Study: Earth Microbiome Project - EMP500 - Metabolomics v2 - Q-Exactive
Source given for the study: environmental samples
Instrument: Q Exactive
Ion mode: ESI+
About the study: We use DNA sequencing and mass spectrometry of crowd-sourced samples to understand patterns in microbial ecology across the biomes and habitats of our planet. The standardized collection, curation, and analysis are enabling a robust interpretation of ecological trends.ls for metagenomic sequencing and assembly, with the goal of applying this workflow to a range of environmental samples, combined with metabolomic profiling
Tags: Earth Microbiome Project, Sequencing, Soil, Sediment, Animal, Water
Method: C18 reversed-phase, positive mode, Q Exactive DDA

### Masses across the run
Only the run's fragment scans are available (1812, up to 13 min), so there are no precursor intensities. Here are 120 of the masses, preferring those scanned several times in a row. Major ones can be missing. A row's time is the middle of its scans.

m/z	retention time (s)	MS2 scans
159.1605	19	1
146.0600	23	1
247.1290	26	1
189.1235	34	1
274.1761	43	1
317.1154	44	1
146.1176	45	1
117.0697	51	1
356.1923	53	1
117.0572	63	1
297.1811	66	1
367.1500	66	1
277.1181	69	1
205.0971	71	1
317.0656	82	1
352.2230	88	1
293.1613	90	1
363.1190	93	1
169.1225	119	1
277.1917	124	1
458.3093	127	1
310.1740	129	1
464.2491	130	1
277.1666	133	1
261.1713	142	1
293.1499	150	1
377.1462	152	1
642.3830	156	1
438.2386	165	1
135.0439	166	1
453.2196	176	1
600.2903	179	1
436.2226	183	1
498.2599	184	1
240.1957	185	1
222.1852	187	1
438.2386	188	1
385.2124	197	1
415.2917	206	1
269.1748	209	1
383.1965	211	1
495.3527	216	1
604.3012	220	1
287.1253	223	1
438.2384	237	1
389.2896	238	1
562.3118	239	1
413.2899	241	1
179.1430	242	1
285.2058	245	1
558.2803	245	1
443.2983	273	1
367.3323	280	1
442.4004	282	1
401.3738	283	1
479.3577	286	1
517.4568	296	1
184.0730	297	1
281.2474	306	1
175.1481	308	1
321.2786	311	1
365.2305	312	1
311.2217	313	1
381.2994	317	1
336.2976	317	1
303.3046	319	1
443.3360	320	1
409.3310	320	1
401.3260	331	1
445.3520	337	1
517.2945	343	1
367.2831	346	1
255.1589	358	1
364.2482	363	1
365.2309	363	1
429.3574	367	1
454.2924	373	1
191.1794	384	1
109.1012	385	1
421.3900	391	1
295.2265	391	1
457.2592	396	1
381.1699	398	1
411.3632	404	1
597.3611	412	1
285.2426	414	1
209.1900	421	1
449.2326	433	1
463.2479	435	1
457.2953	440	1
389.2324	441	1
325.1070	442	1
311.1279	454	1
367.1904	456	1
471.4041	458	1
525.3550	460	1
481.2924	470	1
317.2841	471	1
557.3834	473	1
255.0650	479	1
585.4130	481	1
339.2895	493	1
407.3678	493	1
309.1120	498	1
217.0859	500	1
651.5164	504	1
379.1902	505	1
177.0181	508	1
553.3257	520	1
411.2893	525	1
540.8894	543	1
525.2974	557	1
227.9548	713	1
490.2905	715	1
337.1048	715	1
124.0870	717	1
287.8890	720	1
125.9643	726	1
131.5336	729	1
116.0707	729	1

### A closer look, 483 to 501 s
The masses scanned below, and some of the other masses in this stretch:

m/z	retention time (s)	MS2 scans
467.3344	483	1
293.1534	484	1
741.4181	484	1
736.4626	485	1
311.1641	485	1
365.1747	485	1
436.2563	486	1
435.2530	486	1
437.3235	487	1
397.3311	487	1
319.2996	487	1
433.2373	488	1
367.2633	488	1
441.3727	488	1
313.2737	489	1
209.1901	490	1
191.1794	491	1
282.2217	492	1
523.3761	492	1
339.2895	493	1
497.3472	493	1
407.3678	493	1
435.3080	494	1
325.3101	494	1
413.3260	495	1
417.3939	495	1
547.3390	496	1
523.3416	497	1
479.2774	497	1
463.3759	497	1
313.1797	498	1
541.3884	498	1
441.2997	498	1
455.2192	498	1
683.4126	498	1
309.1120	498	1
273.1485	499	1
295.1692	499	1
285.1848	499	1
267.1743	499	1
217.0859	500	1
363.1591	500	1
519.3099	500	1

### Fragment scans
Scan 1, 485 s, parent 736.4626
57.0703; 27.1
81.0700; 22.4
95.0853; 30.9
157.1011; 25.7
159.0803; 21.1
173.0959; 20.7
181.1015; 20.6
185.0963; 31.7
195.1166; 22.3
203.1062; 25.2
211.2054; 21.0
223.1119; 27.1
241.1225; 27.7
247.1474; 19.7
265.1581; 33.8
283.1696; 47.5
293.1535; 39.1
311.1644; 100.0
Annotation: Ion formula probably C40H66NO11+. Estimated probability 0.70.
Chance of each structure for C40H62O11 [M+NH4]+:
  CCCCCCCCCCCCCC(=O)OC1CC(OC(C)=O)C2(C)C(OC(C)=O)CCC(C)=CC3OC(=O)C4(C)OC34C(OC(C)=O)C2C1C (in silico), p=0.14
  something else, p=0.86
Fragment ions:
  m/z 311.1644 C20H23O3+
  m/z 293.1535 C20H21O2+
  m/z 283.1696 C19H23O2+
  m/z 265.1581 C19H21O+
  m/z 247.1474 C19H19+
  m/z 241.1225 C16H17O2+
  m/z 223.1119 C16H15O+
  m/z 211.2054 C14H27O+
  m/z 203.1062 C13H15O2+
  m/z 195.1166 C15H15+
  m/z 185.0963 C13H13O+
  m/z 181.1015 C14H13+
  m/z 173.0959 C12H13O+
  m/z 159.0803 C11H11O+
  m/z 157.1011 C12H13+
  m/z 95.0853 C7H11+
  m/z 81.0700 C6H9+
  m/z 57.0703 C4H9+

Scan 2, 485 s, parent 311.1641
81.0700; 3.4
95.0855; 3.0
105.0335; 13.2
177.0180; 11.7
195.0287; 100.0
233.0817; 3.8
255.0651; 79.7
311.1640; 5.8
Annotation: The ion is C20H23O3+. This scan alone may not settle the call. Much of the strong signal is not assigned to this ion.

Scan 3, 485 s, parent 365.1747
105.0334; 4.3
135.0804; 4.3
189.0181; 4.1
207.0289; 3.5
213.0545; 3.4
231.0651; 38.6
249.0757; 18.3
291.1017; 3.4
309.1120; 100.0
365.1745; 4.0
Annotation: Likely formula C23H24O4 ([M+H]+, ion C23H25O4+). Estimated probability 0.94. Likely class: Benzene and substituted derivatives.
Chance of each structure for C23H24O4 [M+H]+:
  CC(C)=CCc1c(O)c(C(=O)c2ccccc2)c(O)c2c1OC(C)(C)C=C2, p=0.06
  CC(C)=CCc1c(O)c2c(c(C(=O)c3ccccc3)c1O)OC(C)(C)C=C2, p=0.06
  something else, p=0.88
Fragment ions:
  m/z 365.1745 C23H25O4+ (precursor)
  m/z 309.1120 C19H17O4+
  m/z 231.0651 C13H11O4+
  m/z 135.0804 C9H11O+
  m/z 105.0334 C7H5O+

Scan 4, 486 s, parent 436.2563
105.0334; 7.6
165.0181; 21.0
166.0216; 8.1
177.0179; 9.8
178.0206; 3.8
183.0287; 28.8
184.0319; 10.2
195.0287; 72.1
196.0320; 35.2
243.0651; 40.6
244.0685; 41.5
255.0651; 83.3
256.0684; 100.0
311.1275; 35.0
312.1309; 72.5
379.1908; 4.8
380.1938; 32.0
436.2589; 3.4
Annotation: Ion formula probably C28H35O4+. What was isolated is the M+1 isotope of that ion.

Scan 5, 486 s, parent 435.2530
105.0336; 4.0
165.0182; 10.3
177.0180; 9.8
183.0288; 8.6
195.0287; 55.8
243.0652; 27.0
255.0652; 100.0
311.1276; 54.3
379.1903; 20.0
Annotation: Likely formula C28H34O4 ([M+H]+, ion C28H35O4+). Estimated probability 0.72. Likely class: Benzene and substituted derivatives.
Fragment ions:
  m/z 379.1903 C24H27O4+
  m/z 311.1276 C19H19O4+
  m/z 255.0652 C15H11O4+
  m/z 243.0652 C14H11O4+
  m/z 177.0180 C9H5O4+
  m/z 165.0182 C8H5O4+
  m/z 105.0336 C7H5O+

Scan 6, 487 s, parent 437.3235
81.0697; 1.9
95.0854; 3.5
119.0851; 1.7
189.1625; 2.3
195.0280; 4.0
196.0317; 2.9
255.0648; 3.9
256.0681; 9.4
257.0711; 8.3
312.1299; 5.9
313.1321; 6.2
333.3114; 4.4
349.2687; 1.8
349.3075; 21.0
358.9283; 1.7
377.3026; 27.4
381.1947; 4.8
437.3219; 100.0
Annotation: Likely formula C24H46O5 ([M+Na]+, ion C24H46NaO5+). Estimated probability 0.94.
Fragment ions:
  m/z 437.3219 C24H46NaO5+ (precursor)
  m/z 377.3026 C22H42NaO3+
  m/z 349.3075 C21H42NaO2+
  m/z 119.0851 C9H11+
  m/z 95.0854 C7H11+
  m/z 81.0697 C6H9+

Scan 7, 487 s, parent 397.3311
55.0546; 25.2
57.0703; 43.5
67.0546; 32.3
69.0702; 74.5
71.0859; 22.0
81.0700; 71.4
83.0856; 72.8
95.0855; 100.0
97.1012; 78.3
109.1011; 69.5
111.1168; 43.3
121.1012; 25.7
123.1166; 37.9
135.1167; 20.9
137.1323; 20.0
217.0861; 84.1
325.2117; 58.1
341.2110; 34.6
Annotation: The ion is C24H45O4+. Estimated probability 0.99.
Chance of each structure for C24H44O4 [M+H]+:
  [(E)-20-acetyloxyicos-11-enyl] acetate, CC(=O)OCCCCCCCCC=CCCCCCCCCCCOC(C)=O, p=0.10
  something else, p=0.90
Fragment ions:
  m/z 137.1323 C10H17+
  m/z 111.1168 C8H15+
  m/z 109.1011 C8H13+
  m/z 97.1012 C7H13+
  m/z 95.0855 C7H11+
  m/z 83.0856 C6H11+
  m/z 81.0700 C6H9+
  m/z 71.0859 C5H11+
  m/z 69.0702 C5H9+
  m/z 67.0546 C5H7+
  m/z 57.0703 C4H9+
  m/z 55.0546 C4H7+

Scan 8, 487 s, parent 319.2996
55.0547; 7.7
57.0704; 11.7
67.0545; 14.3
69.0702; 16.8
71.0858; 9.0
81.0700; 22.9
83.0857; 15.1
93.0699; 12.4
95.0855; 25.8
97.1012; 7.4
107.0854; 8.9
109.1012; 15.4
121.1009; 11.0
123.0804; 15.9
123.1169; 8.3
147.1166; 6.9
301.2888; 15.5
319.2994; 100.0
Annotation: Likely formula C22H40O2 ([M+H-H2O]+, ion C22H39O+). Estimated probability 0.81.
Fragment ions:
  m/z 319.2994 C22H39O+ (precursor)
  m/z 301.2888 C22H37+
  m/z 147.1166 C11H15+
  m/z 123.0804 C8H11O+
  m/z 109.1012 C8H13+
  m/z 107.0854 C8H11+
  m/z 97.1012 C7H13+
  m/z 95.0855 C7H11+
  m/z 93.0699 C7H9+
  m/z 83.0857 C6H11+
  m/z 81.0700 C6H9+
  m/z 71.0858 C5H11+
  m/z 69.0702 C5H9+
  m/z 67.0545 C5H7+
  m/z 57.0704 C4H9+
  m/z 55.0547 C4H7+

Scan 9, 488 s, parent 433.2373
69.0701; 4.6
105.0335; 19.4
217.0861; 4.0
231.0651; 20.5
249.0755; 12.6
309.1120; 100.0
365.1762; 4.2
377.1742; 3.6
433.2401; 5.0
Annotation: Likely formula C28H32O4 ([M+H]+, ion C28H33O4+). Estimated probability 0.89. Likely class: Benzene and substituted derivatives.
Chance of each structure for C28H32O4 [M+H]+:
  C=C(C)C(CC=C(C)C)Cc1c(O)c2c(c(C(=O)c3ccccc3)c1O)OC(C)(C)C=C2 (in silico), p=0.04
  CC(C)=CCCC(C)=CCc1c(O)c2c(c(C(=O)c3ccccc3)c1O)OC(C)(C)C=C2 (in silico), p=0.04
  CC(C)=CCCC(C)=CCc1c(O)c(C(=O)c2ccccc2)c(O)c2c1OC(C)(C)C=C2 (in silico), p=0.03
  something else, p=0.89
Fragment ions:
  m/z 433.2401 C28H33O4+ (precursor)
  m/z 309.1120 C19H17O4+
  m/z 231.0651 C13H11O4+
  m/z 217.0861 C13H13O3+
  m/z 105.0335 C7H5O+
  m/z 69.0701 C5H9+

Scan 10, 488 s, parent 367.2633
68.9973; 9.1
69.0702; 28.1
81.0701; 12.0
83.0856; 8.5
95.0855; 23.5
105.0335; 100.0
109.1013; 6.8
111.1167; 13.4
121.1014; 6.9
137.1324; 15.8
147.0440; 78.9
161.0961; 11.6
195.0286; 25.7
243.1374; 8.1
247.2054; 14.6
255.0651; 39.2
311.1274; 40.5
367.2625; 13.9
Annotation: Likely formula C25H34O2 ([M+H]+, ion C25H35O2+). Estimated probability 0.90.
Chance of each structure for C25H34O2 [M+H]+:
  CC(C)=CCC1CC(CC=C(C)C)C(C)(C)C(C(=O)c2ccccc2)C1=O, p=0.40
  something else, p=0.60
Fragment ions:
  m/z 367.2625 C25H35O2+ (precursor)
  m/z 247.2054 C17H27O+
  m/z 243.1374 C16H19O2+
  m/z 161.0961 C11H13O+
  m/z 147.0440 C9H7O2+
  m/z 137.1324 C10H17+
  m/z 111.1167 C8H15+
  m/z 109.1013 C8H13+
  m/z 105.0335 C7H5O+
  m/z 95.0855 C7H11+
  m/z 83.0856 C6H11+
  m/z 81.0701 C6H9+
  m/z 69.0702 C5H9+
  m/z 68.9973 C3HO2+

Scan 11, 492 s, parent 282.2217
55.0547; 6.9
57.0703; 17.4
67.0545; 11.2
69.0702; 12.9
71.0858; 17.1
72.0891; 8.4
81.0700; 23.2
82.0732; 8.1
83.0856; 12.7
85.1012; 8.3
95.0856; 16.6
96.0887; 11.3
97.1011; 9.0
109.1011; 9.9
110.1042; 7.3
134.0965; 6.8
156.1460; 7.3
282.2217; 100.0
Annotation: Ion formula probably C20H28N+. Estimated probability 0.65.
Fragment ions:
  m/z 282.2217 C20H28N+ (precursor)
  m/z 134.0965 C9H12N+
  m/z 109.1011 C8H13+
  m/z 97.1011 C7H13+
  m/z 95.0856 C7H11+
  m/z 85.1012 C6H13+
  m/z 83.0856 C6H11+
  m/z 81.0700 C6H9+
  m/z 71.0858 C5H11+
  m/z 69.0702 C5H9+
  m/z 67.0545 C5H7+
  m/z 57.0703 C4H9+
  m/z 55.0547 C4H7+

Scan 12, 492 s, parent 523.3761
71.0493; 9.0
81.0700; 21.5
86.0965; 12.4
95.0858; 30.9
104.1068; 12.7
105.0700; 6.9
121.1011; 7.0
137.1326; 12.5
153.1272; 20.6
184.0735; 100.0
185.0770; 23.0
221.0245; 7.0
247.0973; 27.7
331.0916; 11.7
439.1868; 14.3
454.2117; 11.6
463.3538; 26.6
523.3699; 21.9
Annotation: Losses from the precursor: C2H4O2 to 463.3538. Small ions: 153.1272 C10H17O+, 137.1326 C10H17+, 105.0700 C8H9+, 104.1068 C5H14NO+, 95.0858 C7H11+, 86.0965 C5H12N+, 81.0700 C6H9+, 71.0493 C4H7O+. No formula scored well. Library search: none.

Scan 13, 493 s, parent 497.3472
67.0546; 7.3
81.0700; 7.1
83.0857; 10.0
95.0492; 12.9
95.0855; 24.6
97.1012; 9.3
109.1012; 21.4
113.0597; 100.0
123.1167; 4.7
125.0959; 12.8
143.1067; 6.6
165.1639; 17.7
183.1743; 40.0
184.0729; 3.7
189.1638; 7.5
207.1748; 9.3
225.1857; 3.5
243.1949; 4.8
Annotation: The ion is C28H49O7+. Estimated probability 0.92.
Fragment ions:
  m/z 243.1949 C14H27O3+
  m/z 207.1748 C14H23O+
  m/z 189.1638 C14H21+
  m/z 183.1743 C12H23O+
  m/z 165.1639 C12H21+
  m/z 143.1067 C8H15O2+
  m/z 125.0959 C8H13O+
  m/z 113.0597 C6H9O2+
  m/z 109.1012 C8H13+
  m/z 97.1012 C7H13+
  m/z 95.0855 C7H11+
  m/z 95.0492 C6H7O+
  m/z 83.0857 C6H11+
  m/z 81.0700 C6H9+
  m/z 67.0546 C5H7+

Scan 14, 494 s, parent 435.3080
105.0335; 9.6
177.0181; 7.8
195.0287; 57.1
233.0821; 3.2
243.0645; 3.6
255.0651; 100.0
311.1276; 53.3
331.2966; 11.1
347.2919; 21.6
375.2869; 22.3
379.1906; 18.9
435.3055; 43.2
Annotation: Ion formula probably C24H44NaO5+. This ion alone may not settle the call. Much of the strong signal is not assigned to this ion.

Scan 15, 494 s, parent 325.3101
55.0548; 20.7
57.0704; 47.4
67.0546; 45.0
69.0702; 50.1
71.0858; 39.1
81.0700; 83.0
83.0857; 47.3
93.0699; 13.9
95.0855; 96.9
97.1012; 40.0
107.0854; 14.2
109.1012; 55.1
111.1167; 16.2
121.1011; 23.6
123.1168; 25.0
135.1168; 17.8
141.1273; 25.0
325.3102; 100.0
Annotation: The ion is C21H41O2+. Estimated probability 1.00. Likely class: Fatty Acyls.
Fragment ions:
  m/z 325.3102 C21H41O2+ (precursor)
  m/z 141.1273 C9H17O+
  m/z 111.1167 C8H15+
  m/z 109.1012 C8H13+
  m/z 107.0854 C8H11+
  m/z 97.1012 C7H13+
  m/z 95.0855 C7H11+
  m/z 93.0699 C7H9+
  m/z 83.0857 C6H11+
  m/z 81.0700 C6H9+
  m/z 71.0858 C5H11+
  m/z 69.0702 C5H9+
  m/z 67.0546 C5H7+
  m/z 57.0704 C4H9+
  m/z 55.0548 C4H7+

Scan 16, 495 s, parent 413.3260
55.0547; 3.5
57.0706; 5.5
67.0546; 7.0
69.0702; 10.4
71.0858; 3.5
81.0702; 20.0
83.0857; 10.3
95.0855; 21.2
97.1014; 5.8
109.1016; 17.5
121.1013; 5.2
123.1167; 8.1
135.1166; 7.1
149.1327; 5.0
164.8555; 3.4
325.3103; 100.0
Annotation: Ion formula probably C24H45O5+. Estimated probability 0.88.
Fragment ions:
  m/z 325.3103 C21H41O2+
  m/z 149.1327 C11H17+
  m/z 109.1016 C8H13+
  m/z 97.1014 C7H13+
  m/z 95.0855 C7H11+
  m/z 83.0857 C6H11+
  m/z 81.0702 C6H9+
  m/z 69.0702 C5H9+
  m/z 67.0546 C5H7+
  m/z 57.0706 C4H9+

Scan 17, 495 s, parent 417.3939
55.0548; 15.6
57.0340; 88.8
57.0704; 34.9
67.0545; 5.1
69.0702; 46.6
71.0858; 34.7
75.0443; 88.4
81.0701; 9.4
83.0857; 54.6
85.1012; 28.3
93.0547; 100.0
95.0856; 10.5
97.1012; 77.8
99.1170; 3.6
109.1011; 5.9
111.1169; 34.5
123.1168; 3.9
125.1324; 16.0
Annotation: Likely formula C25H52O4 ([M+H]+, ion C25H53O4+). Estimated probability 0.97.
Chance of each structure for C25H52O4 [M+H]+:
  3-[(2R)-2-hydroxydocosoxy]propane-1,2-diol, CCCCCCCCCCCCCCCCCCCCC(O)COCC(O)CO, p=0.20
  something else, p=0.80
Fragment ions:
  m/z 125.1324 C9H17+
  m/z 111.1169 C8H15+
  m/z 109.1011 C8H13+
  m/z 97.1012 C7H13+
  m/z 95.0856 C7H11+
  m/z 93.0547 C3H9O3+
  m/z 85.1012 C6H13+
  m/z 83.0857 C6H11+
  m/z 81.0701 C6H9+
  m/z 75.0443 C3H7O2+
  m/z 71.0858 C5H11+
  m/z 69.0702 C5H9+
  m/z 67.0545 C5H7+
  m/z 57.0704 C4H9+
  m/z 57.0340 C3H5O+
  m/z 55.0548 C4H7+

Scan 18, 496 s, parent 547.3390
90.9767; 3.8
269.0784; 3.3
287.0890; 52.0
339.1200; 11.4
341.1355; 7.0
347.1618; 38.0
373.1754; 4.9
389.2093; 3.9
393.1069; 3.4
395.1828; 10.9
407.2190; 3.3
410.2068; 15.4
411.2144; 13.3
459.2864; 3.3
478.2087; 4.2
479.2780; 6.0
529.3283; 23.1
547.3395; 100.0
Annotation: Losses from the precursor: H2O to 529.3283. Ranked ion formulas (unconfirmed): C28H52O8P+, score 0.74; C33H48NaO5+, score 0.16. Top candidate: [M+H]+ of C28H51O8P. Assuming C28H52O8P+: assigned ions: 529.3283 C28H50O7P+, 479.2780 C23H44O8P+, 459.2864 C24H44O6P+, 411.2144 C18H36O8P+, 407.2190 C19H36O7P+, 395.1828 C17H32O8P+, 389.2093 C19H34O6P+, 347.1618 C16H28O6P+, 341.1355 C13H26O8P+, 339.1200 C13H24O8P+, 287.0890 C9H20O8P+, 269.0784 C9H18O7P+. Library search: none.

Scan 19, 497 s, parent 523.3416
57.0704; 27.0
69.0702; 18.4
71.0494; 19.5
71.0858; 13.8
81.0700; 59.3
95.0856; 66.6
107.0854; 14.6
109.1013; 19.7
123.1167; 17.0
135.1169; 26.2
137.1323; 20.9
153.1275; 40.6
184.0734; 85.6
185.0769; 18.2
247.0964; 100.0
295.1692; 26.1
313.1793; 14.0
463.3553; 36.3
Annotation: Ranked ion formulas (unconfirmed): C33H47O5+, score 0.79; C25H51N2O7S+, score 0.09. Assuming C33H47O5+: fragments: 313.1793 C20H25O3+, 295.1692 C20H23O2+, 247.0964 C14H15O4+, 153.1275 C10H17O+, 137.1323 C10H17+, 109.1013 C8H13+, 107.0854 C8H11+, 95.0856 C7H11+, 81.0700 C6H9+, 71.0858 C5H11+, 71.0494 C4H7O+, 69.0702 C5H9+, 57.0704 C4H9+. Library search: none.

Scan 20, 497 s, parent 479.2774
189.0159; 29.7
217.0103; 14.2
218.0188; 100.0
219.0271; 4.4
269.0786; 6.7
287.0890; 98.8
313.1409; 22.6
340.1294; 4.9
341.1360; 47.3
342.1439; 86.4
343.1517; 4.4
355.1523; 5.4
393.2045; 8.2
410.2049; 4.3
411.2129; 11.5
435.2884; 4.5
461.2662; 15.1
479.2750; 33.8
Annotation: Losses from the precursor: H2O to 461.2662. Ranked ion formulas (unconfirmed): C23H44O8P+, score 0.83. Top candidate: [M+H]+ of C23H43O8P. Assuming C23H44O8P+: assigned product ions: 461.2662 C23H42O7P+, 435.2884 C22H44O6P+, 411.2129 C18H36O8P+, 393.2045 C18H34O7P+, 355.1523 C14H28O8P+, 343.1517 C13H28O8P+, 341.1360 C13H26O8P+, 313.1409 C12H26O7P+, 287.0890 C9H20O8P+, 269.0786 C9H18O7P+, 219.0271 C4H12O8P+, 217.0103 C4H10O8P+, 189.0159 C3H10O7P+. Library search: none.

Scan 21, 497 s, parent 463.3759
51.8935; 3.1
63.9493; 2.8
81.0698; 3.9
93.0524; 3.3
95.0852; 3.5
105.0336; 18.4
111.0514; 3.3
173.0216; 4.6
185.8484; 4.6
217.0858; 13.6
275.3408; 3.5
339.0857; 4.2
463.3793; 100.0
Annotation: Small ions: 95.0852 C7H11+, 81.0698 C6H9+. No formula scored well. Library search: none.

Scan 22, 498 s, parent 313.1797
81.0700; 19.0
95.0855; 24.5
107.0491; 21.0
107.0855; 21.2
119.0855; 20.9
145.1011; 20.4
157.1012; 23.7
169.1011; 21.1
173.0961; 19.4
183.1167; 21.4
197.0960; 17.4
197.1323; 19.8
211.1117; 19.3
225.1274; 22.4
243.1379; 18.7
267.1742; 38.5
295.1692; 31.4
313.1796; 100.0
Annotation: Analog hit: 7-hydroxy-1,4a-dimethyl-9-oxo-7-propan-2-yl-2,3,4,4b,5,6,10,10a-octahydrophenanthrene-1-carboxylic acid | CC(C)C1(O)C=C2C(=O)CC3C(C)(C(=O)O)CCCC3(C)C2CC1 | [M+H-H2O]+ | delta -4.0313 | -H4. 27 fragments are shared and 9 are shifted. Ion formula C20H25O3+. Treat the relationship as a lead only.
Fragment ions:
  m/z 313.1796 C20H25O3+ (precursor)
  m/z 295.1692 C20H23O2+
  m/z 267.1742 C19H23O+
  m/z 211.1117 C15H15O+
  m/z 197.1323 C15H17+
  m/z 197.0960 C14H13O+
  m/z 183.1167 C14H15+
  m/z 173.0961 C12H13O+
  m/z 169.1011 C13H13+
  m/z 157.1012 C12H13+
  m/z 145.1011 C11H13+
  m/z 119.0855 C9H11+
  m/z 107.0855 C8H11+
  m/z 95.0855 C7H11+
  m/z 81.0700 C6H9+

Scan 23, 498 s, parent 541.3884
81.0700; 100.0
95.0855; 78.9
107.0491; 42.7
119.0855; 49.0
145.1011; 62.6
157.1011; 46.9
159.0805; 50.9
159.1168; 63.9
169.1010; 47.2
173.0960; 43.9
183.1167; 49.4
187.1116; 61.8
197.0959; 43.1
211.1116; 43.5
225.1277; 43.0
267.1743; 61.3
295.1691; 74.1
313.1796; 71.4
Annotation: Ion formula probably C34H53O5+. Estimated probability 0.89. Likely class: Prenol lipids.
Fragment ions:
  m/z 313.1796 C20H25O3+
  m/z 295.1691 C20H23O2+
  m/z 267.1743 C19H23O+
  m/z 225.1277 C16H17O+
  m/z 211.1116 C15H15O+
  m/z 197.0959 C14H13O+
  m/z 187.1116 C13H15O+
  m/z 183.1167 C14H15+
  m/z 173.0960 C12H13O+
  m/z 169.1010 C13H13+
  m/z 159.1168 C12H15+
  m/z 159.0805 C11H11O+
  m/z 157.1011 C12H13+
  m/z 145.1011 C11H13+
  m/z 119.0855 C9H11+
  m/z 107.0491 C7H7O+
  m/z 95.0855 C7H11+
  m/z 81.0700 C6H9+

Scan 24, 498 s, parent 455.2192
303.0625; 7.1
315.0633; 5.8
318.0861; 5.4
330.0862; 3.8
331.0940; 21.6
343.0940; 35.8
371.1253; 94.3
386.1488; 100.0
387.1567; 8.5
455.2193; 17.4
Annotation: Likely formula C28H32O4 ([M+Na]+, ion C28H32NaO4+). Estimated probability 0.97.
Chance of each structure for C28H32O4 [M+Na]+:
  CC(C)=CCC1(CC=C(C)C)C(O)=C(C(=O)c2ccccc2)C(=O)C2=C1OC(C)(C)C=C2, p=0.46
  CC(C)=CCOc1cccc2c(=O)c3c(OCC=C(C)C)c(CC=C(C)C)ccc3oc12, p=0.03
  something else, p=0.51
Fragment ions:
  m/z 455.2193 C28H32NaO4+ (precursor)
  m/z 387.1567 C23H24NaO4+
  m/z 386.1488 C23H23NaO4+•
  m/z 371.1253 C22H20NaO4+
  m/z 343.0940 C20H16NaO4+
  m/z 331.0940 C19H16NaO4+
  m/z 315.0633 C18H12NaO4+
  m/z 303.0625 C17H12NaO4+

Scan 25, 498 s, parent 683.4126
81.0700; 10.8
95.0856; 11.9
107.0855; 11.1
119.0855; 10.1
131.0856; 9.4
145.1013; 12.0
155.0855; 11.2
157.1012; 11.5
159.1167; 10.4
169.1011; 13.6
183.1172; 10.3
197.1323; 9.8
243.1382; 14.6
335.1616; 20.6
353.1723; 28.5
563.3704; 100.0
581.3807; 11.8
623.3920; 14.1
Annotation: Losses from the precursor: C2H4O2 to 623.3920. Small ions: 169.1011 C13H13+, 159.1167 C12H15+, 157.1012 C12H13+, 155.0855 C12H11+, 145.1013 C11H13+, 131.0856 C10H11+, 119.0855 C9H11+, 107.0855 C8H11+, 95.0856 C7H11+, 81.0700 C6H9+. Ranked ion formulas (unconfirmed): C33H64O12P+, score 0.41; C38H60NaO9+, score 0.15. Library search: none.

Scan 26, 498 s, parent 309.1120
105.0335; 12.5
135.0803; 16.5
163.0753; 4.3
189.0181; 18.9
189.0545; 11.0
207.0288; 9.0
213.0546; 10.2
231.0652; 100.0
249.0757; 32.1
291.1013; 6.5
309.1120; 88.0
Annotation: Likely formula C19H16O4 ([M+H]+, ion C19H17O4+). Estimated probability 0.99.
Fragment ions:
  m/z 309.1120 C19H17O4+ (precursor)
  m/z 291.1013 C19H15O3+
  m/z 231.0652 C13H11O4+
  m/z 213.0546 C13H9O3+
  m/z 189.0545 C11H9O3+
  m/z 163.0753 C10H11O2+
  m/z 135.0803 C9H11O+
  m/z 105.0335 C7H5O+

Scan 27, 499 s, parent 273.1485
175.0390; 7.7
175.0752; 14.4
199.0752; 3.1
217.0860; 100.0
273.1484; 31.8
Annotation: The ion is C17H21O3+. Estimated probability 0.99.
Fragment ions:
  m/z 273.1484 C17H21O3+ (precursor)
  m/z 217.0860 C13H13O3+
  m/z 175.0752 C11H11O2+
  m/z 175.0390 C10H7O3+

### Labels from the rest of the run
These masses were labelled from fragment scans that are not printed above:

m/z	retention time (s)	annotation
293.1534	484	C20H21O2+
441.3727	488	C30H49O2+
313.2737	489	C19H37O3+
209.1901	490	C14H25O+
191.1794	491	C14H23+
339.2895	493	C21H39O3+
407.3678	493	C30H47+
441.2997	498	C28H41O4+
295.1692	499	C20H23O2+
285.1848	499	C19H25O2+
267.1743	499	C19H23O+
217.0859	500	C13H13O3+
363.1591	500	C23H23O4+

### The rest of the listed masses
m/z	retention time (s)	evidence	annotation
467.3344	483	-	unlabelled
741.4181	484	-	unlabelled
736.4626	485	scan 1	tentatively C40H66NO11+
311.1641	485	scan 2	probably C20H23O3+ (the spectrum may be mixed)
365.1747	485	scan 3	probably C23H24O4 [M+H]+
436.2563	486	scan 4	perhaps an isotope peak of C28H35O4+
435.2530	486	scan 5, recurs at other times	probably C28H34O4 [M+H]+ (perhaps background, or a peak's tail)
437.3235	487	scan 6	probably C24H46O5 [M+Na]+
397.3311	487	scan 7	C24H45O4+
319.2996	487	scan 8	probably C22H40O2 [M+H-H2O]+
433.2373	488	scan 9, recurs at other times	probably C28H32O4 [M+H]+ (perhaps background, or a peak's tail)
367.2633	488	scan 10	probably C25H34O2 [M+H]+
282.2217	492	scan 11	tentatively C20H28N+
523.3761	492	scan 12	unlabelled
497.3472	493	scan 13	C28H49O7+
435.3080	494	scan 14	tentatively C24H44NaO5+ (the spectrum may be mixed)
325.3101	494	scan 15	C21H41O2+
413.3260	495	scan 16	tentatively C24H45O5+
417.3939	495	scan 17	probably C25H52O4 [M+H]+
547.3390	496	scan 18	unlabelled
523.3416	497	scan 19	unlabelled
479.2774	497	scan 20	unlabelled
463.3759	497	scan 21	unlabelled
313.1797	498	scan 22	C20H25O3+
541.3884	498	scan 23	tentatively C34H53O5+
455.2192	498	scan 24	probably C28H32O4 [M+Na]+
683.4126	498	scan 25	unlabelled
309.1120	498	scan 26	probably C19H16O4 [M+H]+
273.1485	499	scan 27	C17H21O3+
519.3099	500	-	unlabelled